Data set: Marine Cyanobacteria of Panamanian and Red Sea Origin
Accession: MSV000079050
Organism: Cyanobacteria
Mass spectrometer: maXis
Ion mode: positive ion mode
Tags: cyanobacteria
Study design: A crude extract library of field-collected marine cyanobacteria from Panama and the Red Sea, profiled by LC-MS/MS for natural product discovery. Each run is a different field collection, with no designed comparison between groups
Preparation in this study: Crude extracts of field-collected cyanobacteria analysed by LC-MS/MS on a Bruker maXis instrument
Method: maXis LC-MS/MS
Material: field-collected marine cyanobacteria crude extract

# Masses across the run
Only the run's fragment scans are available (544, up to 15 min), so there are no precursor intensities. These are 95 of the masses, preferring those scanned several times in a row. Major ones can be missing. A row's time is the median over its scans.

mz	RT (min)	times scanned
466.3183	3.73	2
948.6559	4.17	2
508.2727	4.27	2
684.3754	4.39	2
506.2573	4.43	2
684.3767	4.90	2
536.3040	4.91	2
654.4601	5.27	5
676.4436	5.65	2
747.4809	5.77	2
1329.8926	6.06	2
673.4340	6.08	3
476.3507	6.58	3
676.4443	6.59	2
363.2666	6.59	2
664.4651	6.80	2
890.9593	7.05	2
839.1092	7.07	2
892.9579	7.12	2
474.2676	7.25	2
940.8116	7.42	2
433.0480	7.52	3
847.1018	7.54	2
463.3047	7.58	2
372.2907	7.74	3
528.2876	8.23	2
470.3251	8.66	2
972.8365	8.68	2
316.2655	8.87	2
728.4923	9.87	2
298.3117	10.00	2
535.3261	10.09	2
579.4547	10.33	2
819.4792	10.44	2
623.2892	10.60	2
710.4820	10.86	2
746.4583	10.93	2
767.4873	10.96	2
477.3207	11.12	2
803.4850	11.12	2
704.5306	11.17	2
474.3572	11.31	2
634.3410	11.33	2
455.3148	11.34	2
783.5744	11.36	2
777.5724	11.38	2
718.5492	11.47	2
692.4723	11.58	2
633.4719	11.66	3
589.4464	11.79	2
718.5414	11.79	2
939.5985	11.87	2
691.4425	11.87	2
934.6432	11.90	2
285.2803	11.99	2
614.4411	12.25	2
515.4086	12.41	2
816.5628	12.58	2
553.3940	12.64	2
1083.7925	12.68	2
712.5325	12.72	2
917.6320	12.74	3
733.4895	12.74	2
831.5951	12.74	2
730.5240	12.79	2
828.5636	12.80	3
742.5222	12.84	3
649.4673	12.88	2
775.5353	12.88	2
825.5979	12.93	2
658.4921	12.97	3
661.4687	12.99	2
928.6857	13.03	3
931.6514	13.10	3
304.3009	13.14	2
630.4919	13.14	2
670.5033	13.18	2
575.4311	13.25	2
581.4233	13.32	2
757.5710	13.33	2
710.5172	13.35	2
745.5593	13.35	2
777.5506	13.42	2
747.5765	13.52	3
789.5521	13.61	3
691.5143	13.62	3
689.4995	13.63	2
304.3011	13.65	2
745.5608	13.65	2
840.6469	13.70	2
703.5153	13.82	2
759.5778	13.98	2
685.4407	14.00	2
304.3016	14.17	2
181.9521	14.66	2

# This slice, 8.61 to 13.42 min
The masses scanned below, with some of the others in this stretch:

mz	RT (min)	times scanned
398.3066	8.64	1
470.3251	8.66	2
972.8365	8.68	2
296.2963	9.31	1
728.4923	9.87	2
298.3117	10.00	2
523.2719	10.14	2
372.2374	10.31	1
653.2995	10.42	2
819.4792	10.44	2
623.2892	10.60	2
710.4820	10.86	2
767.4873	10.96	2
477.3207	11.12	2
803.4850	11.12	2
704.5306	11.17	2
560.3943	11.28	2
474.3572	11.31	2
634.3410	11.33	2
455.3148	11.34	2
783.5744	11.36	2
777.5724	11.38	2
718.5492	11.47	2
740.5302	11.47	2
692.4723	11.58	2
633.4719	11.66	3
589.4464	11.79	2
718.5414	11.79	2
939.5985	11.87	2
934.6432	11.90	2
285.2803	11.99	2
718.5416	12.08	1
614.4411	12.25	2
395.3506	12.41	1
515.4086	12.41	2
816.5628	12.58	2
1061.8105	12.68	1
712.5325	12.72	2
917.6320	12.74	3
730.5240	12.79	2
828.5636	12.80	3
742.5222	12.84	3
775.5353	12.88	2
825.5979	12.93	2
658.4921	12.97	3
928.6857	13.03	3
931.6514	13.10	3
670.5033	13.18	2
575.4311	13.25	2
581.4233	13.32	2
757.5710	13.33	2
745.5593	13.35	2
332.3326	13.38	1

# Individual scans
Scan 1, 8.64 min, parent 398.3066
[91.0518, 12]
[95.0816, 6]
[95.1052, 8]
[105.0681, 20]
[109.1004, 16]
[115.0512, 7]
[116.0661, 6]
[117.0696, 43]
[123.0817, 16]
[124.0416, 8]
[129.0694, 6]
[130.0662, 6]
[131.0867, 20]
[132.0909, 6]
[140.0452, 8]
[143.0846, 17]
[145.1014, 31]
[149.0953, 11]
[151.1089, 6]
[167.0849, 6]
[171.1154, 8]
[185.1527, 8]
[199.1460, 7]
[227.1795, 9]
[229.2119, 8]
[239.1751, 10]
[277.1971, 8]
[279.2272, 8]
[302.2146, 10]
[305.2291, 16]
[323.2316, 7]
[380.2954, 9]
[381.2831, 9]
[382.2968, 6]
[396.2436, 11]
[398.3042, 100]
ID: Tentative composition C26H40NO2+. Estimated probability 0.56.
Assigned peaks: 105.0681: C8H9+; 109.1004: C8H13+; 117.0696: C9H9+; 123.0817: C8H11O+; 129.0694: C10H9+; 130.0662: C9H8N+; 131.0867: C10H11+; 143.0846: C11H11+; 145.1014: C11H13+; 149.0953: C10H13O+; 167.0849: C13H11+; 171.1154: C13H15+; 185.1527: C11H21O2+; 199.1460: C15H19+ loss of C11H21NO2; 227.1795: C17H23+ loss of C9H17NO2; 302.2146: C19H28NO2+ loss of C7H12; 305.2291: C23H29+; 380.2954: C26H38NO+ loss of H2O; 381.2831: C26H37O2+ loss of NH3; 398.3042: precursor

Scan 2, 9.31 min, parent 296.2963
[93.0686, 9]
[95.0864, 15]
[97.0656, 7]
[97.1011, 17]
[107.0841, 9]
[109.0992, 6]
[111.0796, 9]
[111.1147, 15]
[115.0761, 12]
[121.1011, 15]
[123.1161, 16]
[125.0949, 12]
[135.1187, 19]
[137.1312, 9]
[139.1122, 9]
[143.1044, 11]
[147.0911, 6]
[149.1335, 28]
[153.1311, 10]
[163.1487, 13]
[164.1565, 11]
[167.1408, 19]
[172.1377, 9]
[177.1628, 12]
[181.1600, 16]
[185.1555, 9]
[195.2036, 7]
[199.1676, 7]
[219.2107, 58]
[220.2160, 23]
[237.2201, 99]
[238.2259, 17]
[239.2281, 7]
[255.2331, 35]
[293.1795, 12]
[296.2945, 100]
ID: Tentative composition C19H38NO+. Estimated probability 0.81.
Assigned peaks: 93.0686: C7H9+; 95.0864: C7H11+; 97.0656: C6H9O+ loss of C13H29N; 97.1011: C7H13+ loss of C12H25NO; 107.0841: C8H11+; 111.0796: C7H11O+ loss of C12H27N; 121.1011: C9H13+; 123.1161: C9H15+ loss of C10H23NO; 125.0949: C8H13O+ loss of C11H25N; 135.1187: C10H15+; 137.1312: C10H17+ loss of C9H21NO; 139.1122: C9H15O+ loss of C10H23N; 149.1335: C11H17+; 181.1600: C12H21O+ loss of C7H17N; 219.2107: C16H27+; 237.2201: C16H29O+ loss of C3H9N; 296.2945: precursor

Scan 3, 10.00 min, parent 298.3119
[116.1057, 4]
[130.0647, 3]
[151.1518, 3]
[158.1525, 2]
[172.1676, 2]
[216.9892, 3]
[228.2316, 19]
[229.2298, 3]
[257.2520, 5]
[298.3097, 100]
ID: Likely formula C19H39NO ([M+H]+, ion C19H40NO+). Estimated probability 0.94. Class: Fatty Acyls.
Ranked candidates for C19H39NO [M+H]+: amylamine-C14:0, CCCCCCCCCCCCCC(=O)NCCCCC, p=0.18; CCCCCCCCCCCCCC(=O)NCC(C)CC (in silico), p=0.10; 3-methylbutan-1-amine tetradecanoyl chloride, CCCCCCCCCCCCCC(=O)NCCC(C)C, p=0.04; other, p=0.68
Assigned peaks: 116.1057: C6H14NO+ loss of C13H26; 158.1525: C9H20NO+ loss of C10H20; 172.1676: C10H22NO+ loss of C9H18; 228.2316: C14H30NO+ loss of C5H10; 298.3097: precursor

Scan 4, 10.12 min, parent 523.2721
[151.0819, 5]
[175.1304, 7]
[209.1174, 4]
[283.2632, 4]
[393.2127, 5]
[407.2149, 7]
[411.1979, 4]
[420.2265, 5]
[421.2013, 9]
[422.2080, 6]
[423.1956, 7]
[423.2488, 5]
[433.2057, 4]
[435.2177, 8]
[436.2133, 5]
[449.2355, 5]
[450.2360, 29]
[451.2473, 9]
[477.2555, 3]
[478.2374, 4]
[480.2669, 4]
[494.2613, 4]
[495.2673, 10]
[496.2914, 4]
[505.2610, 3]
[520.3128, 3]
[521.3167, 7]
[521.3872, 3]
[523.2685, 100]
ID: Likely formula C32H34N4O3 ([M+H]+, ion C32H35N4O3+). A better scan would help confirm this. Estimated probability 0.76.
Assigned peaks: 209.1174: C12H17O3+; 393.2127: C24H29N2O3+ loss of C8H6N2; 407.2149: C28H27N2O+ loss of C4H8N2O2; 411.1979: C28H27O3+ loss of C4H8N4; 420.2265: C25H30N3O3+ loss of C7H5N; 421.2013: C27H25N4O+ loss of C5H10O2; 422.2080: C29H28NO2+ loss of C3H7N3O; 423.1956: C29H27O3+ loss of C3H8N4; 433.2057: C28H25N4O+ loss of C4H10O2; 435.2177: C28H27N4O+ loss of C4H8O2; 449.2355: C29H29N4O+ loss of C3H6O2; 451.2473: C29H31N4O+ loss of C3H4O2; 480.2669: C31H34N3O2+ loss of HNCO; 505.2610: C32H33N4O2+ loss of H2O; 523.2685: precursor

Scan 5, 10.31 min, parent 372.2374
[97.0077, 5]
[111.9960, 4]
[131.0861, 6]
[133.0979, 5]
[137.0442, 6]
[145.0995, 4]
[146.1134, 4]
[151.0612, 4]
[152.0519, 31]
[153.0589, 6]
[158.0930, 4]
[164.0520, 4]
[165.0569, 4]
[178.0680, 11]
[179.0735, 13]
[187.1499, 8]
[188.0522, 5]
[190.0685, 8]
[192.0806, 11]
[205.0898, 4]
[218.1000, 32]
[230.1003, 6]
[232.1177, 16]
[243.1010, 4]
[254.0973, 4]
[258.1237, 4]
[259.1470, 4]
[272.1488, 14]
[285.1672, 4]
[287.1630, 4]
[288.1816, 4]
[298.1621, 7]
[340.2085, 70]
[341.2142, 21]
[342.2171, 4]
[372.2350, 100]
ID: Likely formula C23H33NOS ([M+H]+, ion C23H34NOS+). Estimated probability 0.77. Class: Azoles.
Ranked candidates for C23H33NOS [M+H]+: C=CCC(CCC(C)=CC=CCCC=Cc1csc(C2CC2C)n1)OC, p=0.44; C=CCC(CCC(C)=CC=CCCC=Cc1nc(C2CC2C)cs1)OC, p=0.10; other, p=0.46
Assigned peaks: 131.0861: C10H11+; 145.0995: C11H13+; 152.0519: C8H10NS+; 164.0520: C9H10NS+; 178.0680: C10H12NS+ loss of C13H22O; 188.0522: C11H10NS+ loss of C12H24O; 190.0685: C11H12NS+ loss of C12H22O; 192.0806: C14H10N+; 218.1000: C13H16NS+ loss of C10H18O; 230.1003: C14H16NS+ loss of C9H18O; 232.1177: C14H18NS+ loss of C9H16O; 272.1488: C17H22NS+ loss of C6H12O; 285.1672: C19H25S+ loss of C4H9NO; 288.1816: C18H26NS+ loss of C5H8O; 298.1621: C19H24NS+ loss of C4H10O; 340.2085: C22H30NS+ loss of CH4O; 372.2350: precursor

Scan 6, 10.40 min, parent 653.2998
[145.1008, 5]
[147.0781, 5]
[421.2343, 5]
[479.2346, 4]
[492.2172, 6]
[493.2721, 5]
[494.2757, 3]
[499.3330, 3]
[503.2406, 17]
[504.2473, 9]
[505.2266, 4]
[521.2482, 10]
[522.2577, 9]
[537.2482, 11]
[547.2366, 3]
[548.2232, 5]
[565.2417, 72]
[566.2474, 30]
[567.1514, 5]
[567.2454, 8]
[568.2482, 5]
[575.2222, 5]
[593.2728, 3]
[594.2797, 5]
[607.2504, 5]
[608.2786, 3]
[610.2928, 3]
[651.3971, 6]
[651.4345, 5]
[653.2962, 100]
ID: Tentative composition C37H41N4O7+. A better scan would help confirm this. Estimated probability 0.70.
Assigned peaks: 145.1008: C11H13+; 147.0781: C5H11N2O3+; 494.2757: C32H36N3O2+ loss of C5H5NO5; 537.2482: C32H33N4O4+ loss of C5H8O3; 547.2366: C33H31N4O4+ loss of C4H10O3; 548.2232: C33H30N3O5+ loss of C4H11NO2; 565.2417: C33H33N4O5+ loss of C4H8O2; 568.2482: C33H34N3O6+ loss of C4H7NO; 575.2222: C35H31N2O6+; 593.2728: C35H37N4O5+ loss of C2H4O2; 607.2504: C35H35N4O6+ loss of C2H6O; 608.2786: C36H38N3O6+ loss of CH3NO; 610.2928: C36H40N3O6+ loss of HNCO; 653.2962: precursor

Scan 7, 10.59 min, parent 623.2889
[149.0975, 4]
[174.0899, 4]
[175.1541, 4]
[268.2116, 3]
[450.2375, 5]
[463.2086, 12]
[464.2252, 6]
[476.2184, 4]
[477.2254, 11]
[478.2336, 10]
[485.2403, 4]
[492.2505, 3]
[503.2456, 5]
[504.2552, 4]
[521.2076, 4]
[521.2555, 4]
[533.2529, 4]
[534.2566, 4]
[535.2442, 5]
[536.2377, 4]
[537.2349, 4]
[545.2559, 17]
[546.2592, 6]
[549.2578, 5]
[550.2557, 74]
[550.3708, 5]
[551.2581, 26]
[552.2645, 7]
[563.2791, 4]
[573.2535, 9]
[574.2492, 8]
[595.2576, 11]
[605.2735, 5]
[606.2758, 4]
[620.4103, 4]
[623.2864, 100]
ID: Likely formula C36H38N4O6 ([M+H]+, ion C36H39N4O6+). Estimated probability 0.93. Class: Tetrapyrroles and derivatives.
Assigned peaks: 149.0975: C10H13O+; 175.1541: C7H19N4O+; 450.2375: C26H32N3O4+ loss of C10H7NO2; 464.2252: C31H30NO3+ loss of C5H9N3O3; 521.2076: C32H29N2O5+ loss of C4H10N2O; 521.2555: C32H33N4O3+ loss of C4H6O3; 533.2529: C33H33N4O3+ loss of C3H6O3; 534.2566: C30H36N3O6+ loss of C6H3N; 545.2559: C34H33N4O3+ loss of C2H6O3; 550.2557: C35H36NO5+ loss of CH3N3O; 573.2535: C35H33N4O4+; 595.2576: C34H35N4O6+ loss of C2H4; 605.2735: C36H37N4O5+ loss of H2O; 623.2864: precursor

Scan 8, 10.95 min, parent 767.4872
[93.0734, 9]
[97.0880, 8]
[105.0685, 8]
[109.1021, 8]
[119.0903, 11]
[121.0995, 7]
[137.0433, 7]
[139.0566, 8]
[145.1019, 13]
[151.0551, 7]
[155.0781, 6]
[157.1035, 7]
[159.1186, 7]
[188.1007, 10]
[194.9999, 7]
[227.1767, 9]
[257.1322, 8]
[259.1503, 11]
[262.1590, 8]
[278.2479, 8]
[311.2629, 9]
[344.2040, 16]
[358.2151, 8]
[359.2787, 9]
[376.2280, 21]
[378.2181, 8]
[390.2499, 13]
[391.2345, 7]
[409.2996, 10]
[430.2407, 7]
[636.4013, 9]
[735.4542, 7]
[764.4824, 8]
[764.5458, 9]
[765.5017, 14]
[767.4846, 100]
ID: Tentative composition C42H72O10P+. Estimated probability 0.56.
Assigned peaks: 105.0685: C8H9+; 109.1021: C8H13+; 121.0995: C9H13+; 137.0433: C4H9O5+; 145.1019: C11H13+; 151.0551: C12H7+; 159.1186: C12H15+; 259.1503: C20H19+; 359.2787: C20H39O5+; 735.4542: C41H68O9P+ loss of CH4O; 767.4846: precursor

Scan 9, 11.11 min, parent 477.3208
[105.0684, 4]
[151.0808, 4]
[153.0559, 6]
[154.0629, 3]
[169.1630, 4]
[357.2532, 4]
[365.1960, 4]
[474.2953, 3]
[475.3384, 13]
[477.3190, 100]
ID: Tentative composition C26H46NaO6+. A better scan would help confirm this.

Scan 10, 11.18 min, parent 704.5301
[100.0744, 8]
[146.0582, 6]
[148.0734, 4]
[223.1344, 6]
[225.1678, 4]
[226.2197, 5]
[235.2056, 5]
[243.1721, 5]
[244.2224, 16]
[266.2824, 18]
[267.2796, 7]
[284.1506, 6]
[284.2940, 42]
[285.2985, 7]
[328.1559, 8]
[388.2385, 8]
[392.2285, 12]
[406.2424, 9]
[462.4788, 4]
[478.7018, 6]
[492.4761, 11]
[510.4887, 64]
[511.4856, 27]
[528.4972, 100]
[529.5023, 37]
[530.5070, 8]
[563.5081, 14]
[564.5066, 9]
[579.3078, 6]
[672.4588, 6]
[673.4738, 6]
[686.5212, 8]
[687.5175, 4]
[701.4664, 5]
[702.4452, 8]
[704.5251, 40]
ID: Likely Alpha-Galactouronosylceramide II, CCCCCCCCCCCCCCCC(O)C(COC1OC(C(=O)O)C(O)C(O)C1O)NC(=O)C(O)CCCCCCCCCCCC or a close isomer (C38H73NO10, [M+H]+). Estimated probability 0.71.
Assigned peaks: 100.0744: C5H10NO+; 223.1344: C13H19O3+; 235.2056: C16H27O+; 243.1721: C17H23O+; 266.2824: C18H36N+; 284.1506: C14H22NO5+; 284.2940: C18H38NO+; 328.1559: C19H22NO4+; 392.2285: C18H34NO8+; 406.2424: C19H36NO8+; 492.4761: C32H62NO2+; 510.4887: C32H64NO3+ loss of C6H10O7; 511.4856: C36H63O+; 528.4972: C32H66NO4+ loss of C6H8O6; 563.5081: C36H67O4+ loss of C2H7NO6; 686.5212: C38H72NO9+ loss of H2O; 704.5251: precursor

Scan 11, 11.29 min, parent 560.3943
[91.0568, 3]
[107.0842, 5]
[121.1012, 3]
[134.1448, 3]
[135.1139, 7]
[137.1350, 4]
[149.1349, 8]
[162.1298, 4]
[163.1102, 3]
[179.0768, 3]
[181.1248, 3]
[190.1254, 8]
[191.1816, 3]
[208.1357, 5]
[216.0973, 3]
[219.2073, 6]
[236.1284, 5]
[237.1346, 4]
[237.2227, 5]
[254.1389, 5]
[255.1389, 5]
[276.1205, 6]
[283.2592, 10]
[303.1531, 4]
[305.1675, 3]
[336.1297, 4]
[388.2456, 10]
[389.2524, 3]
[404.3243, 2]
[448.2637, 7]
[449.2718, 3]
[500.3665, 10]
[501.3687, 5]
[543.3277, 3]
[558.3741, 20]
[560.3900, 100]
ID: Tentative composition C31H55NNaO6+. A better scan would help confirm this. Estimated probability 0.73.
Assigned peaks: 121.1012: C9H13+; 191.1816: C14H23+; 208.1357: C12H18NO2+; 237.1346: C10H21O6+; 237.2227: C16H29O+; 255.1389: C17H19O2+; 388.2456: C21H35NNaO4+ loss of C10H20O2; 448.2637: C23H39NNaO6+ loss of C8H16; 500.3665: C29H51NNaO4+ loss of C2H4O2; 560.3900: precursor

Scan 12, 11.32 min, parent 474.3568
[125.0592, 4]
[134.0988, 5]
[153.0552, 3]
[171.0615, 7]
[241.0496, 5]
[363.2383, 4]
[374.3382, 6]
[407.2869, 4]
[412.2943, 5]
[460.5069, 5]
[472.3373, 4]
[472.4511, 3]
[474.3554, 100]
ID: Tentative composition C29H48NO4+. A better scan would help confirm this.

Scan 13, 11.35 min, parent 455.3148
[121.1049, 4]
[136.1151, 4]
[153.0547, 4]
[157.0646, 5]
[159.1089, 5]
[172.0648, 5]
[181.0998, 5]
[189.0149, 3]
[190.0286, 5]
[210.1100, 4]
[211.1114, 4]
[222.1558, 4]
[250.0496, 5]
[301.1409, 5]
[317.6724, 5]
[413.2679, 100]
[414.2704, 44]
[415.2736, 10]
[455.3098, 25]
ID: Tentative composition C27H44NaO4+. Estimated probability 0.58.
Ranked candidates for C27H44O4 [M+Na]+: 1-O-hexadecyl 2-O-propan-2-yl benzene-1,2-dicarboxylate, CCCCCCCCCCCCCCCCOC(=O)c1ccccc1C(=O)OC(C)C, p=0.29; other, p=0.71
Assigned peaks: 153.0547: C8H9O3+; 157.0646: C11H9O+; 301.1409: C16H22NaO4+ loss of C11H22; 413.2679: C24H38NaO4+ loss of C3H6; 455.3098: precursor

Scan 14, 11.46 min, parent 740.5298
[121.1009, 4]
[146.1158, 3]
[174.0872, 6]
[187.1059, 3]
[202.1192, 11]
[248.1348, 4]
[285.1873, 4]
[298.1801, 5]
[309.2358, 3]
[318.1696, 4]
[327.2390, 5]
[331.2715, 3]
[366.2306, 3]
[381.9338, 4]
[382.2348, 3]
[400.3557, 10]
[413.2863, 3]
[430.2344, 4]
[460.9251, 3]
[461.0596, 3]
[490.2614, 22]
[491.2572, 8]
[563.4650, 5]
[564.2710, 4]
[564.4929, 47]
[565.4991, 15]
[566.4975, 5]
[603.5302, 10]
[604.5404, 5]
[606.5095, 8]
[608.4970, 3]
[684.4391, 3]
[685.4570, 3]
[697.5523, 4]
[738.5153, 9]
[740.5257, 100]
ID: Tentatively CCCCCCCCCCCCCCCC(O)C(COC1OC(C(=O)O)C(O)C(O)C1O)NC(=O)C(O)CCCCCCCCCCCCC or a related isomer (C39H75NO10, [M+Na]+). Another ion of the same compound would help confirm this. Estimated probability 0.70.
Assigned peaks: 121.1009: C9H13+; 146.1158: C7H16NO2+; 174.0872: C9H13NNaO+; 202.1192: C11H17NNaO+; 285.1873: C19H25O2+; 366.2306: C20H32NO5+; 564.4929: C33H67NNaO4+ loss of C6H8O6; 603.5302: C37H72NaO4+ loss of C2H3NO6; 740.5257: precursor

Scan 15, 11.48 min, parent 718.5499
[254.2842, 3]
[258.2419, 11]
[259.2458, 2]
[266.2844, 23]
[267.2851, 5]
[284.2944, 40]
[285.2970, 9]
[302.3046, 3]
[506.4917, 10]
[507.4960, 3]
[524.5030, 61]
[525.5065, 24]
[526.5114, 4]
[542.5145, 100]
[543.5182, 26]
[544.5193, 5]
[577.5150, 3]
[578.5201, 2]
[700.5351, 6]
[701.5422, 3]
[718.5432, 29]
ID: Elutes with scan 14, and together they fit one molecule, C39H75NO10, as [M+Na]+ there and [M+H]+ here. Likely CCCCCCCCCCCCCCCC(O)C(COC1OC(C(=O)O)C(O)C(O)C1O)NC(=O)C(O)CCCCCCCCCCCCC or a close isomer (C39H75NO10, [M+H]+). Estimated probability 0.74.
Assigned peaks: 258.2419: C15H32NO2+; 266.2844: C18H36N+; 284.2944: C18H38NO+; 506.4917: C33H64NO2+; 524.5030: C33H66NO3+ loss of C6H10O7; 542.5145: C33H68NO4+ loss of C6H8O6; 700.5351: C39H74NO9+ loss of H2O; 718.5432: precursor

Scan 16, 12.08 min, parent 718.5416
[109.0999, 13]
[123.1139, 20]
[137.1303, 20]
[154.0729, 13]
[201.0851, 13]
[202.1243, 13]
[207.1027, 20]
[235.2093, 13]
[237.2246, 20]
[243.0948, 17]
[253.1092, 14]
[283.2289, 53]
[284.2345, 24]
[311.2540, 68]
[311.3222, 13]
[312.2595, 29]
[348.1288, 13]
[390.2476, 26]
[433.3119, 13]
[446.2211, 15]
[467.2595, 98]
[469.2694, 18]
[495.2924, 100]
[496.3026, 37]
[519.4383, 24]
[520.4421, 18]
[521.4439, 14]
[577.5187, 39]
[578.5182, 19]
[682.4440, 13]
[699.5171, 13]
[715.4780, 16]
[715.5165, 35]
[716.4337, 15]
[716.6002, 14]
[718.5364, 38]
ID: Likely the lipid PE 34:1 (C39H76NO8P, [M+H]+). Estimated probability 0.74.
Assigned peaks: 109.0999: C8H13+; 154.0729: C4H12NO5+; 202.1243: C13H16NO+; 207.1027: C12H15O3+; 253.1092: C13H17O5+; 283.2289: C17H31O3+; 496.3026: C23H47NO8P+; 519.4383: C33H59O4+; 577.5187: C37H69O4+ loss of C2H8NO4P; 578.5182: C36H68NO4+ loss of C3H9O4P; 718.5364: precursor

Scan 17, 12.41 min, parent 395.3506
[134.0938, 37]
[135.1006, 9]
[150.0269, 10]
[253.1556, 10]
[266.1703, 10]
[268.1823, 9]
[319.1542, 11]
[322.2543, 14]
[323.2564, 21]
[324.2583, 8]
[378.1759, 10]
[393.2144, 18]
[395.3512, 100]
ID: Tentative composition C28H44N+. What was isolated is the M+1 isotope of that ion.

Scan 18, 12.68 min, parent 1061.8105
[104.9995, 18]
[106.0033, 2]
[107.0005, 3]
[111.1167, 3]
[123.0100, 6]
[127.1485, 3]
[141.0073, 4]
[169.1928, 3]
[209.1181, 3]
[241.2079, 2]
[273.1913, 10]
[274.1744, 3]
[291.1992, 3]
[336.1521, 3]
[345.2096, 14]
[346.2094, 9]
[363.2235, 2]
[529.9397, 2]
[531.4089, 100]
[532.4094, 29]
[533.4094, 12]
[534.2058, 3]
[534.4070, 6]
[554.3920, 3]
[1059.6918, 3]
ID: Tentative composition C60H117O10S2+. Some main peaks are unassigned, so the spectrum may be mixed.

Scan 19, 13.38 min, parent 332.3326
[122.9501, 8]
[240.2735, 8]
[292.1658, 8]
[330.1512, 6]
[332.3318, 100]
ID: Tentative composition C23H42N+.

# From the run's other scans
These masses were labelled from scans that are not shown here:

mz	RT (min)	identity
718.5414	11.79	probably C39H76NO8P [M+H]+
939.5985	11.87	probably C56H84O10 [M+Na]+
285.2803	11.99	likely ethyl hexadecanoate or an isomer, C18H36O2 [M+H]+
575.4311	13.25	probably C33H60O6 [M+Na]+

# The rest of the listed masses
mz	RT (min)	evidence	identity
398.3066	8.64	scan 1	tentatively C26H40NO2+
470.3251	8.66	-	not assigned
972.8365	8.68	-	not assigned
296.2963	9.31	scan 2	tentatively C19H38NO+
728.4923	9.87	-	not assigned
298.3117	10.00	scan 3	probably C19H39NO [M+H]+
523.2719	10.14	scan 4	probably C32H34N4O3 [M+H]+
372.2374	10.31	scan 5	probably C23H33NOS [M+H]+
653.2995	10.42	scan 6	tentatively C37H41N4O7+
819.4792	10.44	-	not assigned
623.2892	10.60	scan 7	probably C36H38N4O6 [M+H]+
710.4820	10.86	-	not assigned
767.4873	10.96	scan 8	tentatively C42H72O10P+
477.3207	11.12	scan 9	tentatively C26H46NaO6+
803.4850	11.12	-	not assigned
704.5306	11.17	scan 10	likely Alpha-Galactouronosylceramide II or an isomer, C38H73NO10 [M+H]+
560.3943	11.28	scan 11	tentatively C31H55NNaO6+
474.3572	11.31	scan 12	tentatively C29H48NO4+
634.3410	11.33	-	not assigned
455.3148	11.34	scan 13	tentatively C27H44NaO4+
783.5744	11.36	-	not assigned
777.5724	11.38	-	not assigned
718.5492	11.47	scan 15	likely CCCCCCCCCCCCCCCC(O)C(COC1OC(C(=O)O)C(O)C(O)C1O)NC(=O)C(O)CCCCCCCCCCCCC or an isomer, C39H75NO10 [M+H]+
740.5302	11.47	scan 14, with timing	probably [M+Na]+ of the molecule that gives 718.5492 (C39H75NO10)
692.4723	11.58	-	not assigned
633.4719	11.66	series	probably an ethoxylated polymer, one of a series with steps of C2H4O
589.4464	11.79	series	probably an ethoxylated polymer, one of a series with steps of C2H4O
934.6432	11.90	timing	probably [M+NH4]+ of the molecule that gives 939.5985 (C56H84O10)
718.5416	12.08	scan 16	likely PE 34:1, C39H76NO8P [M+H]+
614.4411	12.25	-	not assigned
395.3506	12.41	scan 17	perhaps an isotope peak of C28H44N+
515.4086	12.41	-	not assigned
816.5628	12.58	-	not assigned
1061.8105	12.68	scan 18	tentatively C60H117O10S2+ (the spectrum may be mixed)
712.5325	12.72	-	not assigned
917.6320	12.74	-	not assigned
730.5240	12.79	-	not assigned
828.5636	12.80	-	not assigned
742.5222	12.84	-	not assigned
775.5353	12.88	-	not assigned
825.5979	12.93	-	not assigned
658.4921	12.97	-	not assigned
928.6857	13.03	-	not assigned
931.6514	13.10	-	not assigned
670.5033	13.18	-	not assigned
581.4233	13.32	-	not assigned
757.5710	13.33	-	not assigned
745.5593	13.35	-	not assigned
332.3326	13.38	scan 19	tentatively C23H42N+

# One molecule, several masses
- At 11.47 min, 2 masses probably come from one molecule, likely CCCCCCCCCCCCCCCC(O)C(COC1OC(C(=O)O)C(O)C(O)C1O)NC(=O)C(O)CCCCCCCCCCCCC or an isomer (C39H75NO10): 718.5492 [M+H]+ and 740.5302 [M+Na]+.
- At 11.87 min, 2 masses probably come from one molecule, C56H84O10: 939.5985 [M+Na]+ and 934.6432 [M+NH4]+.